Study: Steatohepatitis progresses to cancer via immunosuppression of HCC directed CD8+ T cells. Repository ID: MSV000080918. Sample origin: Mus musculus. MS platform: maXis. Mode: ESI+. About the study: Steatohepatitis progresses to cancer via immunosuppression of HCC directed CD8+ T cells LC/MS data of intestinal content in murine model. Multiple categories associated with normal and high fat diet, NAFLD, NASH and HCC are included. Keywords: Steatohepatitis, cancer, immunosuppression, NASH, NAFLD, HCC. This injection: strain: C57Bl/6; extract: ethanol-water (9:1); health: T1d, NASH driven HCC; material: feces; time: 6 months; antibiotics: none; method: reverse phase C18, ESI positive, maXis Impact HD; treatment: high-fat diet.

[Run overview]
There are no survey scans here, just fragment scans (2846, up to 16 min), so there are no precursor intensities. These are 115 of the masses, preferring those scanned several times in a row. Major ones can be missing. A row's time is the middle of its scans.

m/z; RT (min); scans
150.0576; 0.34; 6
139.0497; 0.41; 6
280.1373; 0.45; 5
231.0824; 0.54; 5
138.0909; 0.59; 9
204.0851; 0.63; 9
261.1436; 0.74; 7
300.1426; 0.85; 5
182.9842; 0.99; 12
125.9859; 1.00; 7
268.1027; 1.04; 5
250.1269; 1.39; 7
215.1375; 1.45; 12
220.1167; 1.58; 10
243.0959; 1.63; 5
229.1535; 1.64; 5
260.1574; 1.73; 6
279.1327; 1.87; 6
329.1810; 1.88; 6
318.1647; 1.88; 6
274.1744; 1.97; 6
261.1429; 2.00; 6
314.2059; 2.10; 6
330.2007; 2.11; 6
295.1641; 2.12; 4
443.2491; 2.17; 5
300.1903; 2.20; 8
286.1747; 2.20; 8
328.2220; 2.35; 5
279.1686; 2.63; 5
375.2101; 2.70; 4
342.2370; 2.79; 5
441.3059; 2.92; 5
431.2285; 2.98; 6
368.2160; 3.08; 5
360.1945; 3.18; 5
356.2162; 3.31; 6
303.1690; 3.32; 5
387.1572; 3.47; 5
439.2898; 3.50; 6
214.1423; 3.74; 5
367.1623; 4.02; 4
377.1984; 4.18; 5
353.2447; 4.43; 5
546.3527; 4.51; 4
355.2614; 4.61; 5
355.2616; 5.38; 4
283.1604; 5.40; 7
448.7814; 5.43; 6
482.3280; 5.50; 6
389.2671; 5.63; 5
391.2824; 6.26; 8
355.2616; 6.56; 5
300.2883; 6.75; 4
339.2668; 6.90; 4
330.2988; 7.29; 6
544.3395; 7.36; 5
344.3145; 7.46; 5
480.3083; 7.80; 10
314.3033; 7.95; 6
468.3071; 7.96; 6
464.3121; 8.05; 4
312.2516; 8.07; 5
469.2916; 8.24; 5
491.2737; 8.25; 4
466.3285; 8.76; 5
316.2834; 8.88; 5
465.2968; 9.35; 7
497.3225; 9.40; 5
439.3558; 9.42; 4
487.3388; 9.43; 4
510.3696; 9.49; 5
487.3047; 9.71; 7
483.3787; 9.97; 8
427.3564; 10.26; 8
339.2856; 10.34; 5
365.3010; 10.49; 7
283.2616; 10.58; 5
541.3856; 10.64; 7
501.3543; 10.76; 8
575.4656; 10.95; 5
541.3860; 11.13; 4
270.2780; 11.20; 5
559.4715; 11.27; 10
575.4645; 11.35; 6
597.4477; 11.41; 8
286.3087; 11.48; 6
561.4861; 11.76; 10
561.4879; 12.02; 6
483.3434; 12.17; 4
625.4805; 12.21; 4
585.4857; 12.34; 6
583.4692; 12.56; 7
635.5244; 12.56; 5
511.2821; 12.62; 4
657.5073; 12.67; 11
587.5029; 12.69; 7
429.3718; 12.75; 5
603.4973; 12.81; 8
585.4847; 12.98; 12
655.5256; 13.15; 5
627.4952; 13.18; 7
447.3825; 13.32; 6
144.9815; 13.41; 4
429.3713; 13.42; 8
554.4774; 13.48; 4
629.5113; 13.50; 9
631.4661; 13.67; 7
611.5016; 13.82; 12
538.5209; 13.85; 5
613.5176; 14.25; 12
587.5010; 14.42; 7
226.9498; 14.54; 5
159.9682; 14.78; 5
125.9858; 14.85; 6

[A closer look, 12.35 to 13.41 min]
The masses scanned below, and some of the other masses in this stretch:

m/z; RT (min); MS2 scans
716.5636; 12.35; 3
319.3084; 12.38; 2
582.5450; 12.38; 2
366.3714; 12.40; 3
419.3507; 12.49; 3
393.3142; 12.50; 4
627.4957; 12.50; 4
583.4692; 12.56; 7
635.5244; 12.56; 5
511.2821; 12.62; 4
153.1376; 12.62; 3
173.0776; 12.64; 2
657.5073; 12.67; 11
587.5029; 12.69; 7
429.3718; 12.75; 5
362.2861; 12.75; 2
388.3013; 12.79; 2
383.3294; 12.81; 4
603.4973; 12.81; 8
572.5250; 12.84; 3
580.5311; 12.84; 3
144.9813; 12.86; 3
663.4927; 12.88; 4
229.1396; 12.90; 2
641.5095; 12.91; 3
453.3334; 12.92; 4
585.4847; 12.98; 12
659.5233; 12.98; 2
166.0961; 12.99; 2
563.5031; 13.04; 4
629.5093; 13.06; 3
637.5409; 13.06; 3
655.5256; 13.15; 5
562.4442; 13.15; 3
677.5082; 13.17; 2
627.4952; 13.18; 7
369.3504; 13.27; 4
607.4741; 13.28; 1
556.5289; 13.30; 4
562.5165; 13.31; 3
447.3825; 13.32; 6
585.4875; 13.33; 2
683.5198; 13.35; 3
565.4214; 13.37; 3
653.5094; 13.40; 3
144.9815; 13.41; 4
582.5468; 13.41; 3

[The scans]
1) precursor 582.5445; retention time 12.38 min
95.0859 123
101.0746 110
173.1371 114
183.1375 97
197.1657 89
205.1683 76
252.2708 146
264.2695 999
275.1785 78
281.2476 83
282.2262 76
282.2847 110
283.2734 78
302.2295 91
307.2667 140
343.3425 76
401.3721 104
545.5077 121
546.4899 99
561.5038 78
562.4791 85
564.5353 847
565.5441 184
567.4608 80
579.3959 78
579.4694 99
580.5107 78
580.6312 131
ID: Likely the lipid Cer 36:1;O3 (C36H71NO4, [M+H]+).
Assigned peaks: m/z 564.5353 C36H70NO3+ loss of H2O | m/z 281.2476 C18H33O2+ | m/z 264.2695 C18H34N+ | m/z 183.1375 C11H19O2+ | m/z 95.0859 C7H11+

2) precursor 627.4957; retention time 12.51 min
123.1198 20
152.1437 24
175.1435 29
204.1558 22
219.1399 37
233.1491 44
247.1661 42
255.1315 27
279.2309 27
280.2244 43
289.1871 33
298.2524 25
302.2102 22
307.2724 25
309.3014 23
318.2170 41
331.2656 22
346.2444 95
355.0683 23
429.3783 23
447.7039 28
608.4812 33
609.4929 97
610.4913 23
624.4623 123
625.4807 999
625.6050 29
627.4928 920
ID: Ion formula probably C38H68NaO5+. Another ion of the same compound would help confirm this.

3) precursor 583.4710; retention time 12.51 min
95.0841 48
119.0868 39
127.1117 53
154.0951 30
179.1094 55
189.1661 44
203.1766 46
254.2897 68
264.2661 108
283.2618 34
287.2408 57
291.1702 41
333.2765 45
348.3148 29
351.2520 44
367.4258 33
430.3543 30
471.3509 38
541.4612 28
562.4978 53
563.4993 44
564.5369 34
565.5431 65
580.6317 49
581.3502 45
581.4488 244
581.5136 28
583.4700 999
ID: Ion formula probably C38H63O4+.

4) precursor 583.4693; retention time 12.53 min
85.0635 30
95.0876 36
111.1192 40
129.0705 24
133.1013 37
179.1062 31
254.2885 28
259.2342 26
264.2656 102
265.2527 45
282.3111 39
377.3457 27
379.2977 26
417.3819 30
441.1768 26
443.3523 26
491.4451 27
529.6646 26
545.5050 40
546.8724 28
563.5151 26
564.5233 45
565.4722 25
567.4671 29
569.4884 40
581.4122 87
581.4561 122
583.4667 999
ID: Small ions: 133.1013 C10H13+, 129.0705 C10H9+.

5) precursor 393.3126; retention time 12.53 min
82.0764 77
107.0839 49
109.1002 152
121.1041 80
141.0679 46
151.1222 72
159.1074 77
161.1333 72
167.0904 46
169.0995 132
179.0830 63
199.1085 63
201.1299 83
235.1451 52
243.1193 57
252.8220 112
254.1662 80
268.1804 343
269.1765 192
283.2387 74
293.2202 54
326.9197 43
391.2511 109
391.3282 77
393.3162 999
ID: Ion formula probably C28H41O+. This scan alone may not settle the call.

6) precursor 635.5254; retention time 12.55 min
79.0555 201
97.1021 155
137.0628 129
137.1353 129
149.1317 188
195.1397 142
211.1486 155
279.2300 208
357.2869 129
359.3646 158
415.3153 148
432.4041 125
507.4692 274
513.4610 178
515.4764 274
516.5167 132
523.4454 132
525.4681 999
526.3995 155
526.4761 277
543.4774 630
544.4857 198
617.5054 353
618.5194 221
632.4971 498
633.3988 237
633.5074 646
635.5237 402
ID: Ion formula C39H71O6+; adduct and structure open. This scan alone may not settle the call.

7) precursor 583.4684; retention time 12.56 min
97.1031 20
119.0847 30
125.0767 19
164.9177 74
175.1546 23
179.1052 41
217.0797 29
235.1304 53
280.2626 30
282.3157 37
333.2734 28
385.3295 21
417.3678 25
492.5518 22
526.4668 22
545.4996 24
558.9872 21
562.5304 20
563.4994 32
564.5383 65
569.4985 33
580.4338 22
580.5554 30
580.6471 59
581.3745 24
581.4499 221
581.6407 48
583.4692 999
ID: Ion formula probably C36H64NaO4+. Another ion of the same compound would help confirm this.

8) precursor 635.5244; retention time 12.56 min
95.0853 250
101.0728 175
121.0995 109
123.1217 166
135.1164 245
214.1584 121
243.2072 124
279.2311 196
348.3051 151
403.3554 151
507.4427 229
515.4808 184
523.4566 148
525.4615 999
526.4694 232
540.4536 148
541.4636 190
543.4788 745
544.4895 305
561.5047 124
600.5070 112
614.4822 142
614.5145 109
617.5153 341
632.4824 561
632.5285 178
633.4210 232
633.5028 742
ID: Ion formula probably C39H71O6+.
Assigned peaks: m/z 617.5153 C39H69O5+ loss of H2O | m/z 600.5070 C39H68O4+• | m/z 543.4788 C36H63O3+ loss of C3H8O3 | m/z 541.4636 C36H61O3+ | m/z 540.4536 C36H60O3+• | m/z 526.4694 C36H62O2+• | m/z 525.4615 C36H61O2+ | m/z 515.4808 C35H63O2+ | m/z 507.4427 C32H59O4+ | m/z 403.3554 C27H47O2+ | m/z 279.2311 C18H31O2+ | m/z 135.1164 C10H15+ | m/z 95.0853 C7H11+

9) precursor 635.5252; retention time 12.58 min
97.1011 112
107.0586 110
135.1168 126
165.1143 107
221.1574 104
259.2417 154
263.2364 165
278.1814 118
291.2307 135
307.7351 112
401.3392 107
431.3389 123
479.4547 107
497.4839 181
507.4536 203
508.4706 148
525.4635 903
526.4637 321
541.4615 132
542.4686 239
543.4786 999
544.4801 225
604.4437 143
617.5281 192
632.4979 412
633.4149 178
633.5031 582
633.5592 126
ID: Small ions: 135.1168 C10H15+, 97.1011 C7H13+.

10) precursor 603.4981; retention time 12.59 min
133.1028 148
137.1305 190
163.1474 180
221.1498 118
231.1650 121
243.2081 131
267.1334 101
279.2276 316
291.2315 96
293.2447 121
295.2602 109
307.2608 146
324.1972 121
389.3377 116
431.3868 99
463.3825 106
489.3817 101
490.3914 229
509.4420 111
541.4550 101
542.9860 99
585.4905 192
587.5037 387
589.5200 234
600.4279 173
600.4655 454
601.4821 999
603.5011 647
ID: Ion formula probably C38H67O5+. This scan alone may not settle the call.

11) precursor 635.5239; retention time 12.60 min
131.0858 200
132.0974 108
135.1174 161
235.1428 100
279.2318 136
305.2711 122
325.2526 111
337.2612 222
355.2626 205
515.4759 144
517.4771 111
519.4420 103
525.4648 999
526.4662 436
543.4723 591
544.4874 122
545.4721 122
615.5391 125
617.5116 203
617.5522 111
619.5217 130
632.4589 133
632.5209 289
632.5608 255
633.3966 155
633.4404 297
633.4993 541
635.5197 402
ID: Ion formula probably C39H71O6+.

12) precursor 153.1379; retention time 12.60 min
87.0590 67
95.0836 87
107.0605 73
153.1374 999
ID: Ion formula probably C9H17N2+. This scan alone may not settle the call.

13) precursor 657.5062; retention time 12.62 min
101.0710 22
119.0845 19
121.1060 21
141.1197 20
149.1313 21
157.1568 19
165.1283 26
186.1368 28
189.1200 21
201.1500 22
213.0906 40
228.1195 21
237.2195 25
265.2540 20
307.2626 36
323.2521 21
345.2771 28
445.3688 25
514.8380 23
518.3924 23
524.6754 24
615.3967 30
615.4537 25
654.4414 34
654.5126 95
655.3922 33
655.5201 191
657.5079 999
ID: Ion formula probably C39H70NaO6+. Another ion of the same compound would help confirm this.

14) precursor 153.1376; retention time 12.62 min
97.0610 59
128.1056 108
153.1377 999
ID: Ion formula probably C9H17N2+. This scan alone may not settle the call.

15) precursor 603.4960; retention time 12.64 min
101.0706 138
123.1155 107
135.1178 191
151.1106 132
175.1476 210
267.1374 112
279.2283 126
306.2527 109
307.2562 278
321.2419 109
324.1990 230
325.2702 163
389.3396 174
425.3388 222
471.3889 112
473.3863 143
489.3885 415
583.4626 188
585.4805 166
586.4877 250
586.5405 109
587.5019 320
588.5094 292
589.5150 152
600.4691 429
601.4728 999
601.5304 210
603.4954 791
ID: Ion formula probably C38H67O5+. Much of the strong signal is not assigned to this ion.

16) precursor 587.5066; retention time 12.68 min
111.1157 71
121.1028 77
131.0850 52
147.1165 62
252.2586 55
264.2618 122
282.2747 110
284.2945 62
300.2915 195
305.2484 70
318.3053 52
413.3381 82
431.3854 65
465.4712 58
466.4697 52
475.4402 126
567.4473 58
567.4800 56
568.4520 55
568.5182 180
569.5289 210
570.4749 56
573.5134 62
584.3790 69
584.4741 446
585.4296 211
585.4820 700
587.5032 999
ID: Small ions: 147.1165 C11H15+, 131.0850 C10H11+, 111.1157 C8H15+.

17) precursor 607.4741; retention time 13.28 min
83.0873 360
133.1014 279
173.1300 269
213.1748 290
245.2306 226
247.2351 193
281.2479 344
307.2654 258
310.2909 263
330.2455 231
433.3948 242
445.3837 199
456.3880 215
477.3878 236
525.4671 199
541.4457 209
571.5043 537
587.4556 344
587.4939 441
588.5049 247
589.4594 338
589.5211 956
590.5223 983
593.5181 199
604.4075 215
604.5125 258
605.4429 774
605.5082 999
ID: Small ions: 133.1014 C10H13+.

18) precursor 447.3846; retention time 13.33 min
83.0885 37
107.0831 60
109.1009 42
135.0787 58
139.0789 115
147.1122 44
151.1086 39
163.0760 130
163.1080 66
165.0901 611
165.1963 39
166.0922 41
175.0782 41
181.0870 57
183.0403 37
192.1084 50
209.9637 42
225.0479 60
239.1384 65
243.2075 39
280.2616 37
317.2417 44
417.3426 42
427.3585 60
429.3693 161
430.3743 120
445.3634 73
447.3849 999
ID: C29H51O3+; most likely C29H50O3 as [M+H]+. No structure assigned. This scan alone may not settle the call.
Assigned peaks: m/z 447.3849 C29H51O3+ (precursor) | m/z 429.3693 C29H49O2+ loss of H2O | m/z 165.0901 C10H13O2+ | m/z 109.1009 C8H13+

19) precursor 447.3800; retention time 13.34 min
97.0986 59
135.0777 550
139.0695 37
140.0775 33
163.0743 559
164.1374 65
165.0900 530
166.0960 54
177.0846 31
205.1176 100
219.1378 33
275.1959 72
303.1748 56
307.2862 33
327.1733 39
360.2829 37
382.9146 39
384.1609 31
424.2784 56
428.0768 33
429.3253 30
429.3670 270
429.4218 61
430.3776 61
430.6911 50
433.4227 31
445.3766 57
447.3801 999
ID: Ion formula C29H51O3+; adduct and structure open. This scan alone may not settle the call.

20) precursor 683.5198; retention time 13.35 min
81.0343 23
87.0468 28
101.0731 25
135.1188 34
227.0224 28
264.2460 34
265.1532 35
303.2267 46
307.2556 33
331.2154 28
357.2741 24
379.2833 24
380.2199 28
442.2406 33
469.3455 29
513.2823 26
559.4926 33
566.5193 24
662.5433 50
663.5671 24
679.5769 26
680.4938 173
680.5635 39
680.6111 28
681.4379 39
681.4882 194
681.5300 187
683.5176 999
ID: Ion formula probably C43H71O6+. This scan alone may not settle the call.

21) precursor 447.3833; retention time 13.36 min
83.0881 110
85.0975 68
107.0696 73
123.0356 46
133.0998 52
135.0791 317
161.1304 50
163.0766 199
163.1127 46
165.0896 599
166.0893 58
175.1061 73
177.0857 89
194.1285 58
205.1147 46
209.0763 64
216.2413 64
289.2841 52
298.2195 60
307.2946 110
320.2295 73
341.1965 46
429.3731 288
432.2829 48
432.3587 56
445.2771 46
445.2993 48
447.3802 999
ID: Ion formula probably C29H51O3+.
Chance of each structure for C29H50O3 [M+H]+: Tocopherylquinone, CC1=C(C)C(=O)C(CCC(C)(O)CCCC(C)CCCC(C)CCCC(C)C)=C(C)C1=O 32% | Cc1c(O)c(C)c2c(c1CO)OC(C)(CCCC(C)CCCC(C)CCCC(C)C)CC2 7% | Cc1c(C)c2c(c(C)c1O)CCC(C)(CCCC(C)CC(O)CC(C)CCCC(C)C)O2 5% | something else 56%
Assigned peaks: m/z 447.3802 C29H51O3+ (precursor) | m/z 429.3731 C29H49O2+ loss of H2O | m/z 165.0896 C10H13O2+ | m/z 135.0791 C9H11O+ | m/z 133.0998 C10H13+ | m/z 107.0696 C4H11O3+

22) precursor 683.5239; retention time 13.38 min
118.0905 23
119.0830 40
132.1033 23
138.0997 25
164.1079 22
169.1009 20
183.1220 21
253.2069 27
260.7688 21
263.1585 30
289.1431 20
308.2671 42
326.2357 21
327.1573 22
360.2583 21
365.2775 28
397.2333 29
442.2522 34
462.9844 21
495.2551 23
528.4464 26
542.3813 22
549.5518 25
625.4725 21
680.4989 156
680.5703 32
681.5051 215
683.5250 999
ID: Ion formula probably C43H71O6+. This scan alone may not settle the call.

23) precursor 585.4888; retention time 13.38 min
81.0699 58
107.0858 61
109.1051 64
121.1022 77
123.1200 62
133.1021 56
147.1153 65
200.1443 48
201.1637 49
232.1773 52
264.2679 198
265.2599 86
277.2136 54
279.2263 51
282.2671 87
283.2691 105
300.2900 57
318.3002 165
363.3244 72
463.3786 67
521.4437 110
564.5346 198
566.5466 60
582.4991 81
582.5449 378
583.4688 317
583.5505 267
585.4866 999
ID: Ion formula probably C38H65O4+. This scan alone may not settle the call.

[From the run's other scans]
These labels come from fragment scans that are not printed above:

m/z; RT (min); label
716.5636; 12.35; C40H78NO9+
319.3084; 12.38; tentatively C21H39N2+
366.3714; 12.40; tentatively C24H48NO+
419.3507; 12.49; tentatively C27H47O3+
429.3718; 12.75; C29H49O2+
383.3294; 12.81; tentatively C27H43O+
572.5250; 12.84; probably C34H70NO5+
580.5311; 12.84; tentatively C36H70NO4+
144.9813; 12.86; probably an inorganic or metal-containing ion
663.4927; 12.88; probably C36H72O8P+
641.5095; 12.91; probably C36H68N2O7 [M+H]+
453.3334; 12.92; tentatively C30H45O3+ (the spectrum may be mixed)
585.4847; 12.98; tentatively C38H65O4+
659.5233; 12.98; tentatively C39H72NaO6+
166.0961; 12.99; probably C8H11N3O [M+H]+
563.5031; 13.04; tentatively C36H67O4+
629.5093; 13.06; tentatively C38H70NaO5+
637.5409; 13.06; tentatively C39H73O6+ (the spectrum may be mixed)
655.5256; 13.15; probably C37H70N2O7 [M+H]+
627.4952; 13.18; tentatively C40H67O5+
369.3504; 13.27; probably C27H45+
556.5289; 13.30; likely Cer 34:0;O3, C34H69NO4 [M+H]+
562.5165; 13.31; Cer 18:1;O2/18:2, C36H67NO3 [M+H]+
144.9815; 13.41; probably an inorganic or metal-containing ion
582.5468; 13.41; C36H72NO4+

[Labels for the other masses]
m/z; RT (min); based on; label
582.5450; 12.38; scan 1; likely Cer 36:1;O3, C36H71NO4 [M+H]+
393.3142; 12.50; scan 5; tentatively C28H41O+
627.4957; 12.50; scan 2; tentatively C38H68NaO5+
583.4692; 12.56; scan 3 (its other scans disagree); tentatively C38H63O4+
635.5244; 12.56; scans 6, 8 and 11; probably C39H71O6+
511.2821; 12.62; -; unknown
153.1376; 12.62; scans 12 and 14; tentatively C9H17N2+
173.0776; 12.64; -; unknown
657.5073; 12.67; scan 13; tentatively C39H70NaO6+
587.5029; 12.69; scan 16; unknown
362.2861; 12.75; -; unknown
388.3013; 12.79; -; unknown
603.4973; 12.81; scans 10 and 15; tentatively C38H67O5+
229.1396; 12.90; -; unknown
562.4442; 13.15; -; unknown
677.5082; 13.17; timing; probably [M+Na]+ of the molecule that gives 655.5256 (C37H70N2O7)
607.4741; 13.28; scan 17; unknown
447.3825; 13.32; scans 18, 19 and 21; probably C29H50O3 [M+H]+
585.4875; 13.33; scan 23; tentatively C38H65O4+
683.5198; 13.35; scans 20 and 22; tentatively C43H71O6+
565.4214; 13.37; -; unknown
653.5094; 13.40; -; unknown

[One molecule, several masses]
- At 13.15 min, 2 masses probably come from one molecule, C37H70N2O7: 655.5256 [M+H]+ and 677.5082 [M+Na]+.